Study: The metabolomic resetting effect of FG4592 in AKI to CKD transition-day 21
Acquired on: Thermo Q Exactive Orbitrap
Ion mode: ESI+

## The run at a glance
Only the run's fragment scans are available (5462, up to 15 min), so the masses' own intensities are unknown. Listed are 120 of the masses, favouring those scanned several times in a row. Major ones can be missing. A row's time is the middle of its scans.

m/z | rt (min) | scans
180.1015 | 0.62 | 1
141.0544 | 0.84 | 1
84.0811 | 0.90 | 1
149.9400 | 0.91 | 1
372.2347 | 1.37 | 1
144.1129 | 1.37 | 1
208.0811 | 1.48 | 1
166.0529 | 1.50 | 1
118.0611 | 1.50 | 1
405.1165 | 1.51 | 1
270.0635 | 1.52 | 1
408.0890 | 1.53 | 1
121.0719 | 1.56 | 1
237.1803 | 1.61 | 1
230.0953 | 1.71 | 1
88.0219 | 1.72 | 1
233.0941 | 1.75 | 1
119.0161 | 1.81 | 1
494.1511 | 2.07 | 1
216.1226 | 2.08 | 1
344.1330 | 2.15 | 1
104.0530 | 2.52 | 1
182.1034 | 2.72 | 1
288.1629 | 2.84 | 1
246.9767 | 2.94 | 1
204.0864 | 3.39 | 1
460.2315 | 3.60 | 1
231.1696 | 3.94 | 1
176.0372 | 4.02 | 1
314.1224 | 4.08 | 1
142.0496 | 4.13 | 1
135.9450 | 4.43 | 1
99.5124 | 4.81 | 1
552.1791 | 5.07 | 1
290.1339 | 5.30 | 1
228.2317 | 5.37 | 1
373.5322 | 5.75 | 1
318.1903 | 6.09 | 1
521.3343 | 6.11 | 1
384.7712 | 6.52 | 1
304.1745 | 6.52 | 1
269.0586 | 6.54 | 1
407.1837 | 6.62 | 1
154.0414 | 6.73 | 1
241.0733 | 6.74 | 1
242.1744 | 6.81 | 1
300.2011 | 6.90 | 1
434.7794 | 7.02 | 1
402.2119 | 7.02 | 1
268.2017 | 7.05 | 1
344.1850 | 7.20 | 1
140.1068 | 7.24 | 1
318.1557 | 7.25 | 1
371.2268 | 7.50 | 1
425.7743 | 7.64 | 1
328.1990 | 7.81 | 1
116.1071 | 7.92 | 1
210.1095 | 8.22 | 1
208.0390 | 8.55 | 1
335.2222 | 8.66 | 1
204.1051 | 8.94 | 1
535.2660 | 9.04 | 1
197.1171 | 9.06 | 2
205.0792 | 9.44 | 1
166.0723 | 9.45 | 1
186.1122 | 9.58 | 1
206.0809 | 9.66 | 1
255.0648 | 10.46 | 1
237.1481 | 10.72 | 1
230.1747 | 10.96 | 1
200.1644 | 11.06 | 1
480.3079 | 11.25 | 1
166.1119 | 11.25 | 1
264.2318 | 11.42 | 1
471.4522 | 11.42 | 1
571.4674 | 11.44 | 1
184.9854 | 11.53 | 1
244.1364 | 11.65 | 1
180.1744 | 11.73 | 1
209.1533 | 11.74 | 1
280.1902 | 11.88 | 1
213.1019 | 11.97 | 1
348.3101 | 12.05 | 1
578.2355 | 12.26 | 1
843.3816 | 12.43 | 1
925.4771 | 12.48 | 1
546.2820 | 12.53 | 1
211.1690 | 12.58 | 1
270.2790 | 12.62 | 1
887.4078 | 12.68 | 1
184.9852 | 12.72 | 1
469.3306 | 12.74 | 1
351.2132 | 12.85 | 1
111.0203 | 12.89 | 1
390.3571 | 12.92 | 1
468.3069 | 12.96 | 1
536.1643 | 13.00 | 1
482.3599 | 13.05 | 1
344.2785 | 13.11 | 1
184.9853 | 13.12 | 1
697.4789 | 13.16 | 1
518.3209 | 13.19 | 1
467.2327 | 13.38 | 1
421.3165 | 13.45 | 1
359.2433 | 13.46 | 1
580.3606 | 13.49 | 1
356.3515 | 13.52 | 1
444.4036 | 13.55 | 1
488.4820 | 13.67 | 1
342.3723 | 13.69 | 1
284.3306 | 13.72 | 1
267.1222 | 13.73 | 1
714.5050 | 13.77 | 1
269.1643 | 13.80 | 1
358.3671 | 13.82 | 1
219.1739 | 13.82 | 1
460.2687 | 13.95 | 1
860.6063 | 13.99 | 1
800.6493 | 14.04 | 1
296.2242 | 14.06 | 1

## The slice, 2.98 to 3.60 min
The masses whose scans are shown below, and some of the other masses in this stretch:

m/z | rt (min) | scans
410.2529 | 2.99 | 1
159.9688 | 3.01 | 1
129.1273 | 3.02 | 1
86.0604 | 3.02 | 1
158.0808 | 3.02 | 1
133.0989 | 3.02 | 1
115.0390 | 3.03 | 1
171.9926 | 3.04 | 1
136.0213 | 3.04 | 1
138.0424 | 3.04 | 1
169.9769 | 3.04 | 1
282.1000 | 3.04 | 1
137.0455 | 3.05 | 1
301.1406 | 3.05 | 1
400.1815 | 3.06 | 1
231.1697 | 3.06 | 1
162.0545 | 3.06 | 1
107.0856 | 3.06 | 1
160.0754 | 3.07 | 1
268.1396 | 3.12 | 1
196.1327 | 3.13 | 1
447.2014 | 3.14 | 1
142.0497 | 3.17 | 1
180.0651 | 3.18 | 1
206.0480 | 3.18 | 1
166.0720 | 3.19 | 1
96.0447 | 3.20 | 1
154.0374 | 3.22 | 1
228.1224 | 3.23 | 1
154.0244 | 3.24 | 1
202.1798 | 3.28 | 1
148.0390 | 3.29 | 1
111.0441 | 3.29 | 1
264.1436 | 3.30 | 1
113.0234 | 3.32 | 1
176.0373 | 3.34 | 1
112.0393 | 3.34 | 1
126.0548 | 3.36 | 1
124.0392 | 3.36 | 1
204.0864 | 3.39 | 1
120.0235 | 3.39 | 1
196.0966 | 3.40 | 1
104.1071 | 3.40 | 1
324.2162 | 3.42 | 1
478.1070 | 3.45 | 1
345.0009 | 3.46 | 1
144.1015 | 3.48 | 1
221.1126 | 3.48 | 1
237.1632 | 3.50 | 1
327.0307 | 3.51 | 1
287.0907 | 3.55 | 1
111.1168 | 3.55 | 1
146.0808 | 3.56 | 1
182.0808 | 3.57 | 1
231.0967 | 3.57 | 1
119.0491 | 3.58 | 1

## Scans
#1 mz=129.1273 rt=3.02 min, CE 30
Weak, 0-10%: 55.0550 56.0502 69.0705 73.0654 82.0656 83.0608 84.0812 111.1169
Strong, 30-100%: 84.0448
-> Best ion formula, uncertain: C8H17O+. Another ion of the same compound would help confirm this. Much of the strong signal is not assigned to this ion. The spectrum may be mixed.

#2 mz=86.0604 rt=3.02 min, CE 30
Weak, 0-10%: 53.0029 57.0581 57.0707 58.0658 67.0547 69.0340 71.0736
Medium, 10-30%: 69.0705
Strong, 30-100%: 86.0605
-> Fragments with one fitting formula: 69.0340 C4H5O+. The spectrum may be mixed.

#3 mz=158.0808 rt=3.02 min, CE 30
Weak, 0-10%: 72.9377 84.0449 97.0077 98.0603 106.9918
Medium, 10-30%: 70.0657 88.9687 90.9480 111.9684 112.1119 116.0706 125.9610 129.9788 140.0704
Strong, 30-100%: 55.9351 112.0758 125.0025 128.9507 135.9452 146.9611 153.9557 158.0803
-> Ion formula C7H12NO3+; adduct and structure open. A better scan would help confirm this. Much of the strong signal is not assigned to this ion. The spectrum may be mixed.

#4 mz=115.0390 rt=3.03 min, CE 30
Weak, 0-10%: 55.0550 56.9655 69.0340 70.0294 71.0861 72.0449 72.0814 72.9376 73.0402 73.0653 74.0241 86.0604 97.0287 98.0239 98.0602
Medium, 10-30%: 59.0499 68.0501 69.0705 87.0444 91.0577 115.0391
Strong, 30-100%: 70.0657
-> Mass differences fit CO to 87.0444. Fragments with one fitting formula: 87.0444 C4H7O2+.

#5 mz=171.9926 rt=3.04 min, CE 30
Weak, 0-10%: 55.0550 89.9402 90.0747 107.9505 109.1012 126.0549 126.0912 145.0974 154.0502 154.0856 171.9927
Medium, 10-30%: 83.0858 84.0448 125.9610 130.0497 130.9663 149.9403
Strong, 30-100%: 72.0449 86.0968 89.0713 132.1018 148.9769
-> Not annotated.

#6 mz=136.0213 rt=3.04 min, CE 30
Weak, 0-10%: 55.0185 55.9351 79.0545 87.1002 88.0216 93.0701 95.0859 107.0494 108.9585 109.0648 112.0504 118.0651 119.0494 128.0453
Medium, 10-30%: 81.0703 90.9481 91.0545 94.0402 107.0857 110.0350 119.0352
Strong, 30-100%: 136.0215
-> Best ion formula, uncertain: C7H6NS+. This spectrum alone may not be enough to confirm it. The spectrum may be mixed.

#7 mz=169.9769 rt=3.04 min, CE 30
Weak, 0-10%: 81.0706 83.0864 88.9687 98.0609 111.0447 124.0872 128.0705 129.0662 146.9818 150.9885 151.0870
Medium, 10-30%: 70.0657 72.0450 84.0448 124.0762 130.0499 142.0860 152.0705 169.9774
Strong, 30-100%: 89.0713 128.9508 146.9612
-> Reads as iron adduct ion (FeC4H6N2O2+). Confidence 0.97.

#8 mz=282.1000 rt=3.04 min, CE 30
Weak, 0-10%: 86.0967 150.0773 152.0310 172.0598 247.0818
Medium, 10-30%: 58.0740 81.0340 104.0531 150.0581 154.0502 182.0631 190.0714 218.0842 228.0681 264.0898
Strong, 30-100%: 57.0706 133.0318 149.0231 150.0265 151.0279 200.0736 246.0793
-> Mass differences fit H2O to 264.0898, 2 H2O to 246.0793, CH2O2 + H2O to 218.0842, C5H8O4 to 150.0581. Fragments with one fitting formula: 86.0967 C5H12N+, 81.0340 C5H5O+.

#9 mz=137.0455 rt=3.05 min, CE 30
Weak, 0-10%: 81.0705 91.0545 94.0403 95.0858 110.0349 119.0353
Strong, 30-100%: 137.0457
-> [M+H]+ of C5H4N4O, probably Hypoxanthine, Oc1ncnc2nc[nH]c12. Confidence 0.76.
Ranked candidates for C5H4N4O [M+H]+:
Hypoxanthine, Oc1ncnc2nc[nH]c12 76%
something else 24%
Annotated peaks:
137.0457 = C5H5N4O+ precursor
119.0353 = C5H3N4+
110.0349 = C4H4N3O+
94.0403 = C4H4N3+

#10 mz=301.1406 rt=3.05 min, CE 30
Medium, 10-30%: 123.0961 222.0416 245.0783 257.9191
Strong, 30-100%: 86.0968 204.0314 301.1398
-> Mass differences fit C4H8 to 245.0783. Fragments with one fitting formula: 86.0968 C5H12N+. Commonly read as 86.0968 (leucine or isoleucine immonium), though other structures fit.

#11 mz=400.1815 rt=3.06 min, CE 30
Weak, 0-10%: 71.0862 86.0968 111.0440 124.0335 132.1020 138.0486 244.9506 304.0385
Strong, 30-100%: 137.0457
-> Ranked ion formulas (unconfirmed): C16H26N5O7+, score 0.18. Fragments with one fitting formula: 137.0457 C5H5N4O+.

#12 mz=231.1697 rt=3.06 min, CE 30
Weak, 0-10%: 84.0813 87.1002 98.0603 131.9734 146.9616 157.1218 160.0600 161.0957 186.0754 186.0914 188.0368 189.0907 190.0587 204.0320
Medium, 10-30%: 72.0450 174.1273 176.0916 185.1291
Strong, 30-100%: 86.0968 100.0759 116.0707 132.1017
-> Likely formula C11H22N2O3 ([M+H]+, ion C11H23N2O3+). Confidence 0.83. Class: Carboxylic acids and derivatives.
Ranked candidates for C11H22N2O3 [M+H]+:
2-(5-aminopentanoylamino)-4-methylpentanoic acid, CC(C)CC(NC(=O)CCCCN)C(=O)O 31%
something else 69%
Annotated peaks:
185.1291 = C9H17N2O2+
157.1218 = C9H17O2+
132.1017 = C6H14NO2+
116.0707 = C5H10NO2+
100.0759 = C5H10NO+
86.0968 = C5H12N+
84.0813 = C5H10N+
72.0450 = C3H6NO+

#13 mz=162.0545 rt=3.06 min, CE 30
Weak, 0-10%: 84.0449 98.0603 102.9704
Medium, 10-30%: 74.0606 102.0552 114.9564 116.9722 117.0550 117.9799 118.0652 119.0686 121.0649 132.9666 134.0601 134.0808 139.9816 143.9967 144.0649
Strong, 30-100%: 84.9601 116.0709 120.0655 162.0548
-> Likely formula C9H7NO2 ([M+H]+, ion C9H8NO2+). The spectrum may be mixed.

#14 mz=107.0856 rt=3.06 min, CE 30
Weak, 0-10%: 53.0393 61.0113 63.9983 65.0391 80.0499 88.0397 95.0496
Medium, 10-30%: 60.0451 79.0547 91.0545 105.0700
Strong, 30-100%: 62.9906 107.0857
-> Ion formula C8H11+; adduct and structure open. The spectrum may be mixed.

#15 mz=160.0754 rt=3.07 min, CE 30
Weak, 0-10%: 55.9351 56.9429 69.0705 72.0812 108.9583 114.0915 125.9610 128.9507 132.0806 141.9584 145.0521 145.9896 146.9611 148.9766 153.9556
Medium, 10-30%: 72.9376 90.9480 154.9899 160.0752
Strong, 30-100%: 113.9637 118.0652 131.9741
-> Best ion formula, uncertain: C10H10NO+. This spectrum alone may not be enough to confirm it. Much of the strong signal is not assigned to this ion. The spectrum may be mixed.

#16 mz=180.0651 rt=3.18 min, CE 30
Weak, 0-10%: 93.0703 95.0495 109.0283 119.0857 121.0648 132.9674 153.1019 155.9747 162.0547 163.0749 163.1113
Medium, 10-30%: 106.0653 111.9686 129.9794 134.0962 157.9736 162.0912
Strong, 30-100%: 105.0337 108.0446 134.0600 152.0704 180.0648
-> Likely formula C9H9NO3 ([M+H]+, ion C9H10NO3+). Confidence 0.75.
Ranked candidates for C9H9NO3 [M+H]+:
Hippuric acid, O=C(O)CNC(=O)c1ccccc1 10%
CC1C(=O)OCc2ccc(C=O)n21 10%
N-(3,4-dihydroxyphenyl)prop-2-enamide, C=CC(=O)Nc1ccc(O)c(O)c1 4%
something else 76%
Annotated peaks:
180.0648 = C9H10NO3+ precursor
162.0547 = C9H8NO2+
152.0704 = C8H10NO2+
134.0600 = C8H8NO+
121.0648 = C8H9O+
109.0283 = C6H5O2+
108.0446 = C6H6NO+
106.0653 = C7H8N+
105.0337 = C7H5O+
95.0495 = C6H7O+

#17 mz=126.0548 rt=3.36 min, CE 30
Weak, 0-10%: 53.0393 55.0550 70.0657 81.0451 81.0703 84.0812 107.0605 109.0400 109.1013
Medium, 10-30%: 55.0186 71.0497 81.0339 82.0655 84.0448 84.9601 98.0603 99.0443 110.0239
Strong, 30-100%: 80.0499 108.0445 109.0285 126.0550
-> Ion formula C6H8NO2+; adduct and structure open. Confidence 0.99.
Annotated peaks:
126.0550 = C6H8NO2+ precursor
110.0239 = C5H4NO2+
109.0285 = C6H5O2+
108.0445 = C6H6NO+
99.0443 = C5H7O2+
98.0603 = C5H8NO+
84.0448 = C4H6NO+
82.0655 = C5H8N+
81.0339 = C5H5O+
80.0499 = C5H6N+
71.0497 = C4H7O+
70.0657 = C4H8N+
55.0550 = C4H7+
55.0186 = C3H3O+
53.0393 = C4H5+

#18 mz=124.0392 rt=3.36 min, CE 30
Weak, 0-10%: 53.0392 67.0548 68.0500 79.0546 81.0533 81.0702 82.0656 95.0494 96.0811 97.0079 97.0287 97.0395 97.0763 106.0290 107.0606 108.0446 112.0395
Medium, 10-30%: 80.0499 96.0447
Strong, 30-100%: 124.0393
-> Ion formula C6H6NO2+; adduct and structure open. Confidence 1.00.
Annotated peaks:
124.0393 = C6H6NO2+ precursor
106.0290 = C6H4NO+
97.0287 = C5H5O2+
96.0447 = C5H6NO+
80.0499 = C5H6N+
68.0500 = C4H6N+
53.0392 = C4H5+

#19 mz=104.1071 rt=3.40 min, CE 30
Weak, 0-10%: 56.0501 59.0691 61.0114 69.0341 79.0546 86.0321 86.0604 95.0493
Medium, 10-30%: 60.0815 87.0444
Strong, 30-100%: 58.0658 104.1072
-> Ion formula C5H14NO+; adduct and structure open. Confidence 1.00.
Annotated peaks:
104.1072 = C5H14NO+ precursor
60.0815 = C3H10N+
58.0658 = C3H8N+

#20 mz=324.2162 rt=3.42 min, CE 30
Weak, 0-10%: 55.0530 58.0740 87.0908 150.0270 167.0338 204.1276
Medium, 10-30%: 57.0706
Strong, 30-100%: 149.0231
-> Likely formula C18H26O4 ([M+NH4]+, ion C18H30NO4+). Confidence 0.96.
Annotated peaks:
149.0231 = C8H5O3+
57.0706 = C4H9+

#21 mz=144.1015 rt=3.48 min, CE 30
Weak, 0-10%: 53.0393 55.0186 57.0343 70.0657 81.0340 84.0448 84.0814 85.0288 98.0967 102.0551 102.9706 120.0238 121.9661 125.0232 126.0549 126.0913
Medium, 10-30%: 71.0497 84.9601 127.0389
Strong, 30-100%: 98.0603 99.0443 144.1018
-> Ion formula C7H14NO2+; adduct and structure open. Confidence 0.99.
Annotated peaks:
144.1018 = C7H14NO2+ precursor
99.0443 = C5H7O2+
98.0967 = C6H12N+
98.0603 = C5H8NO+
85.0288 = C4H5O2+
84.0448 = C4H6NO+
81.0340 = C5H5O+
71.0497 = C4H7O+
70.0657 = C4H8N+

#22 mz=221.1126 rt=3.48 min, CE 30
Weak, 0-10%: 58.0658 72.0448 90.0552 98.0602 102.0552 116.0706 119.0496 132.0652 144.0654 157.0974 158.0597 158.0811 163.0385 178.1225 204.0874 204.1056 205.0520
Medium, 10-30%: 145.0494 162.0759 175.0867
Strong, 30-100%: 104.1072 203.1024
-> Likely formula C8H16N2O5 ([M+H]+, ion C8H17N2O5+). Confidence 0.85.
Ranked candidates for C8H16N2O5 [M+H]+:
5-amino-2-(2,3-dihydroxypropylamino)-5-oxopentanoic acid, NC(=O)CCC(NCC(O)CO)C(=O)O 8%
CC(NC(CCC(N)=O)C(=O)O)C(O)O 6%
something else 86%
Annotated peaks:
203.1024 = C8H15N2O4+
162.0759 = C6H12NO4+
158.0811 = C7H12NO3+
145.0494 = C6H9O4+
144.0654 = C6H10NO3+
132.0652 = C5H10NO3+
116.0706 = C5H10NO2+
104.1072 = C5H14NO+
102.0552 = C4H8NO2+
72.0448 = C3H6NO+
58.0658 = C3H8N+

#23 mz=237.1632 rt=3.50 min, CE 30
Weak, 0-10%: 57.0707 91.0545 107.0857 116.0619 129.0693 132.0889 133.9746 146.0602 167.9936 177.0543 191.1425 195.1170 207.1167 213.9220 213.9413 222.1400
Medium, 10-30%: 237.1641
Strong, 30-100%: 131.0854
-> Ion formula C18H21+; adduct and structure open. Confidence 0.99.
Ranked candidates:
1,1-bis(3,5-dimethylphenyl)ethanol, Cc1cc(C)cc(C(C)(O)c2cc(C)cc(C)c2)c1 as [M+H-H2O]+ 8%
4-[1-(3,4-dimethylphenyl)ethenyl]-1,2-dimethylbenzene, C=C(c1ccc(C)c(C)c1)c1ccc(C)c(C)c1 as [M+H]+ 5%
1-[1-(3,5-dimethylphenyl)ethenyl]-3,5-dimethylbenzene, C=C(c1cc(C)cc(C)c1)c1cc(C)cc(C)c1 as [M+H]+ 4%
1,1-bis(2,5-dimethylphenyl)ethanol, Cc1ccc(C)c(C(C)(O)c2cc(C)ccc2C)c1 as [M+H-H2O]+ 3%
something else 80%
Annotated peaks:
237.1641 = C18H21+ precursor
131.0854 = C10H11+
107.0857 = C8H11+
91.0545 = C7H7+

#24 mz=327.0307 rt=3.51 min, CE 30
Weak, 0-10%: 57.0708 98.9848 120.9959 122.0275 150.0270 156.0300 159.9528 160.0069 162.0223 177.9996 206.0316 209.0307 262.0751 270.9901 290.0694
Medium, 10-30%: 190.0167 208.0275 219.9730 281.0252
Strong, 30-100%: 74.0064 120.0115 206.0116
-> Likely formula C9H14N2O7S2 ([M+H]+, ion C9H15N2O7S2+). Confidence 0.97. Class: Carboxylic acids and derivatives.
Ranked candidates for C9H14N2O7S2 [M+H]+:
NC(CSSCC(NC(=O)CC(=O)O)C(=O)O)C(=O)O (in silico) 8%
NC(CSSCC(N)C(=O)OCC(=O)C(=O)O)C(=O)O (in silico) 7%
something else 85%
Annotated peaks:
219.9730 = C6H6NO4S2+
208.0275 = C6H10NO5S+
206.0116 = C6H8NO5S+
190.0167 = C6H8NO4S+
177.9996 = C5H8NO2S2+
120.0115 = C3H6NO2S+
74.0064 = C2H4NS+

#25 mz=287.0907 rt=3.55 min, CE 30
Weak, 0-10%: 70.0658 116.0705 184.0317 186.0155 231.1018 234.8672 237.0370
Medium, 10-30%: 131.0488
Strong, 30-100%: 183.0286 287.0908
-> Likely formula C16H14O5 ([M+H]+, ion C16H15O5+). Confidence 0.98.
Annotated peaks:
287.0908 = C16H15O5+ precursor
183.0286 = C8H7O5+
131.0488 = C9H7O+

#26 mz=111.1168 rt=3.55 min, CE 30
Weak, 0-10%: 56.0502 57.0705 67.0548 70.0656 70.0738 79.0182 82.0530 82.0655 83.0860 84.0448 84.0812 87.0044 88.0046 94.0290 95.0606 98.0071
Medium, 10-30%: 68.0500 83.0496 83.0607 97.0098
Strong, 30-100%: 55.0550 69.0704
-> Ion formula C8H15+; adduct and structure open. Confidence 0.92.
Annotated peaks:
83.0860 = C6H11+
69.0704 = C5H9+
67.0548 = C5H7+
55.0550 = C4H7+

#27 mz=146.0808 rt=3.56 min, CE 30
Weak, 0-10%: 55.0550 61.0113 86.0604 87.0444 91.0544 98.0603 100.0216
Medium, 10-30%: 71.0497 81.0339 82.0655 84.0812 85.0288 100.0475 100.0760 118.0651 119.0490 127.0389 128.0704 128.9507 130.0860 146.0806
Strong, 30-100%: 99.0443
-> Ion formula C6H12NO3+; adduct and structure open. Confidence 0.98.
Annotated peaks:
146.0806 = C6H12NO3+ precursor
128.0704 = C6H10NO2+
100.0760 = C5H10NO+
99.0443 = C5H7O2+
98.0603 = C5H8NO+
87.0444 = C4H7O2+
86.0604 = C4H8NO+
85.0288 = C4H5O2+
84.0812 = C5H10N+
82.0655 = C5H8N+
81.0339 = C5H5O+
71.0497 = C4H7O+
55.0550 = C4H7+

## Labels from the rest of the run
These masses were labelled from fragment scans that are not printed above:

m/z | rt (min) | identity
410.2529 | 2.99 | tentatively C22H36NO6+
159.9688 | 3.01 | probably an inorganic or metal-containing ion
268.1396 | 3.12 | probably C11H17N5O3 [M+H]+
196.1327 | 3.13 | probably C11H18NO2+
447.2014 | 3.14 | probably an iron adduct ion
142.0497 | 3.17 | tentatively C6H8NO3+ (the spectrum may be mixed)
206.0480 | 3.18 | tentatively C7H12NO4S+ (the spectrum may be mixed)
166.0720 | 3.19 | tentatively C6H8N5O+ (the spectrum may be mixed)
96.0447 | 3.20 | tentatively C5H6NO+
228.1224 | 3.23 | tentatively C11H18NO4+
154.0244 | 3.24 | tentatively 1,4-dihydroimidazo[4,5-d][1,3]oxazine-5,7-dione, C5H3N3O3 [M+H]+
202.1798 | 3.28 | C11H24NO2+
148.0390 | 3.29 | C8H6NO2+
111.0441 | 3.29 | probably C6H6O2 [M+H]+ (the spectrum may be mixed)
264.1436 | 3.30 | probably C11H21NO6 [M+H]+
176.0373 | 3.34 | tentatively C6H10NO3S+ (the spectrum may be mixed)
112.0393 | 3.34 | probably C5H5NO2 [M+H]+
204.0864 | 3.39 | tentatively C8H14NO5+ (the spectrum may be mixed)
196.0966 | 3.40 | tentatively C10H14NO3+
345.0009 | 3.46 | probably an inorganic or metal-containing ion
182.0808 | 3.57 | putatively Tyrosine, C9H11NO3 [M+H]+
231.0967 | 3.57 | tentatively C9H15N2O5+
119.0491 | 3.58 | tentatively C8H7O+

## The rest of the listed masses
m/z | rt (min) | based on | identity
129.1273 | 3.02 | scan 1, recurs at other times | tentatively C8H17O+ (the spectrum may be mixed) (perhaps background, or a peak's tail)
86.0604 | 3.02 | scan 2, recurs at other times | unknown (perhaps background, or a peak's tail)
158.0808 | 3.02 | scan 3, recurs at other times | probably C7H12NO3+ (the spectrum may be mixed) (perhaps background, or a peak's tail)
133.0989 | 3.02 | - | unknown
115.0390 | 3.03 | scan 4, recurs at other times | unknown (perhaps background, or a peak's tail)
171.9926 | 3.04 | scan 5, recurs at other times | unknown (perhaps background, or a peak's tail)
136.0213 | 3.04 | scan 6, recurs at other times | tentatively C7H6NS+ (the spectrum may be mixed) (perhaps background, or a peak's tail)
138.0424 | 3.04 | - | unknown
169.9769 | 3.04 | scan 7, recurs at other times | probably an iron adduct ion (perhaps background, or a peak's tail)
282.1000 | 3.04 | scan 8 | unknown
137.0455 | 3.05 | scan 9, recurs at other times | likely Hypoxanthine, C5H4N4O [M+H]+ (perhaps background, or a peak's tail)
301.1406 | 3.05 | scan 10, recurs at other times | unknown (perhaps background, or a peak's tail)
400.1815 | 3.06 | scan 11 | unknown
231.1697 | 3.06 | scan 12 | probably C11H22N2O3 [M+H]+
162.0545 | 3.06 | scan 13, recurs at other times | probably C9H7NO2 [M+H]+ (the spectrum may be mixed) (perhaps background, or a peak's tail)
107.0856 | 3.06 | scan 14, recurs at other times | probably C8H11+ (the spectrum may be mixed) (perhaps background, or a peak's tail)
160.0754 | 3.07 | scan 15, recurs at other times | tentatively C10H10NO+ (the spectrum may be mixed) (perhaps background, or a peak's tail)
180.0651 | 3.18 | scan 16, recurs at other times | probably C9H9NO3 [M+H]+ (perhaps background, or a peak's tail)
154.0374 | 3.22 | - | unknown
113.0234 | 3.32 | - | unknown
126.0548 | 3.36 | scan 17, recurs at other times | C6H8NO2+ (perhaps background, or a peak's tail)
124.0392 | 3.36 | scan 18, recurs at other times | C6H6NO2+ (perhaps background, or a peak's tail)
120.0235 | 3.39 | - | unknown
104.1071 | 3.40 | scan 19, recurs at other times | C5H14NO+ (perhaps background, or a peak's tail)
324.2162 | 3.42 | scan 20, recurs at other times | probably C18H26O4 [M+NH4]+ (perhaps background, or a peak's tail)
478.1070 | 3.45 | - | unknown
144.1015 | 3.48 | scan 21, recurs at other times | C7H14NO2+ (perhaps background, or a peak's tail)
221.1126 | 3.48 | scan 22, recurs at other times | probably C8H16N2O5 [M+H]+ (perhaps background, or a peak's tail)
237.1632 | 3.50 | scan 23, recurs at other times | C18H21+ (perhaps background, or a peak's tail)
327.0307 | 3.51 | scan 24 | probably C9H14N2O7S2 [M+H]+
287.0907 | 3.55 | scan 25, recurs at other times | probably C16H14O5 [M+H]+ (perhaps background, or a peak's tail)
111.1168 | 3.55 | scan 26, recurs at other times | C8H15+ (perhaps background, or a peak's tail)
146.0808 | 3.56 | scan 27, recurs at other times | C6H12NO3+ (perhaps background, or a peak's tail)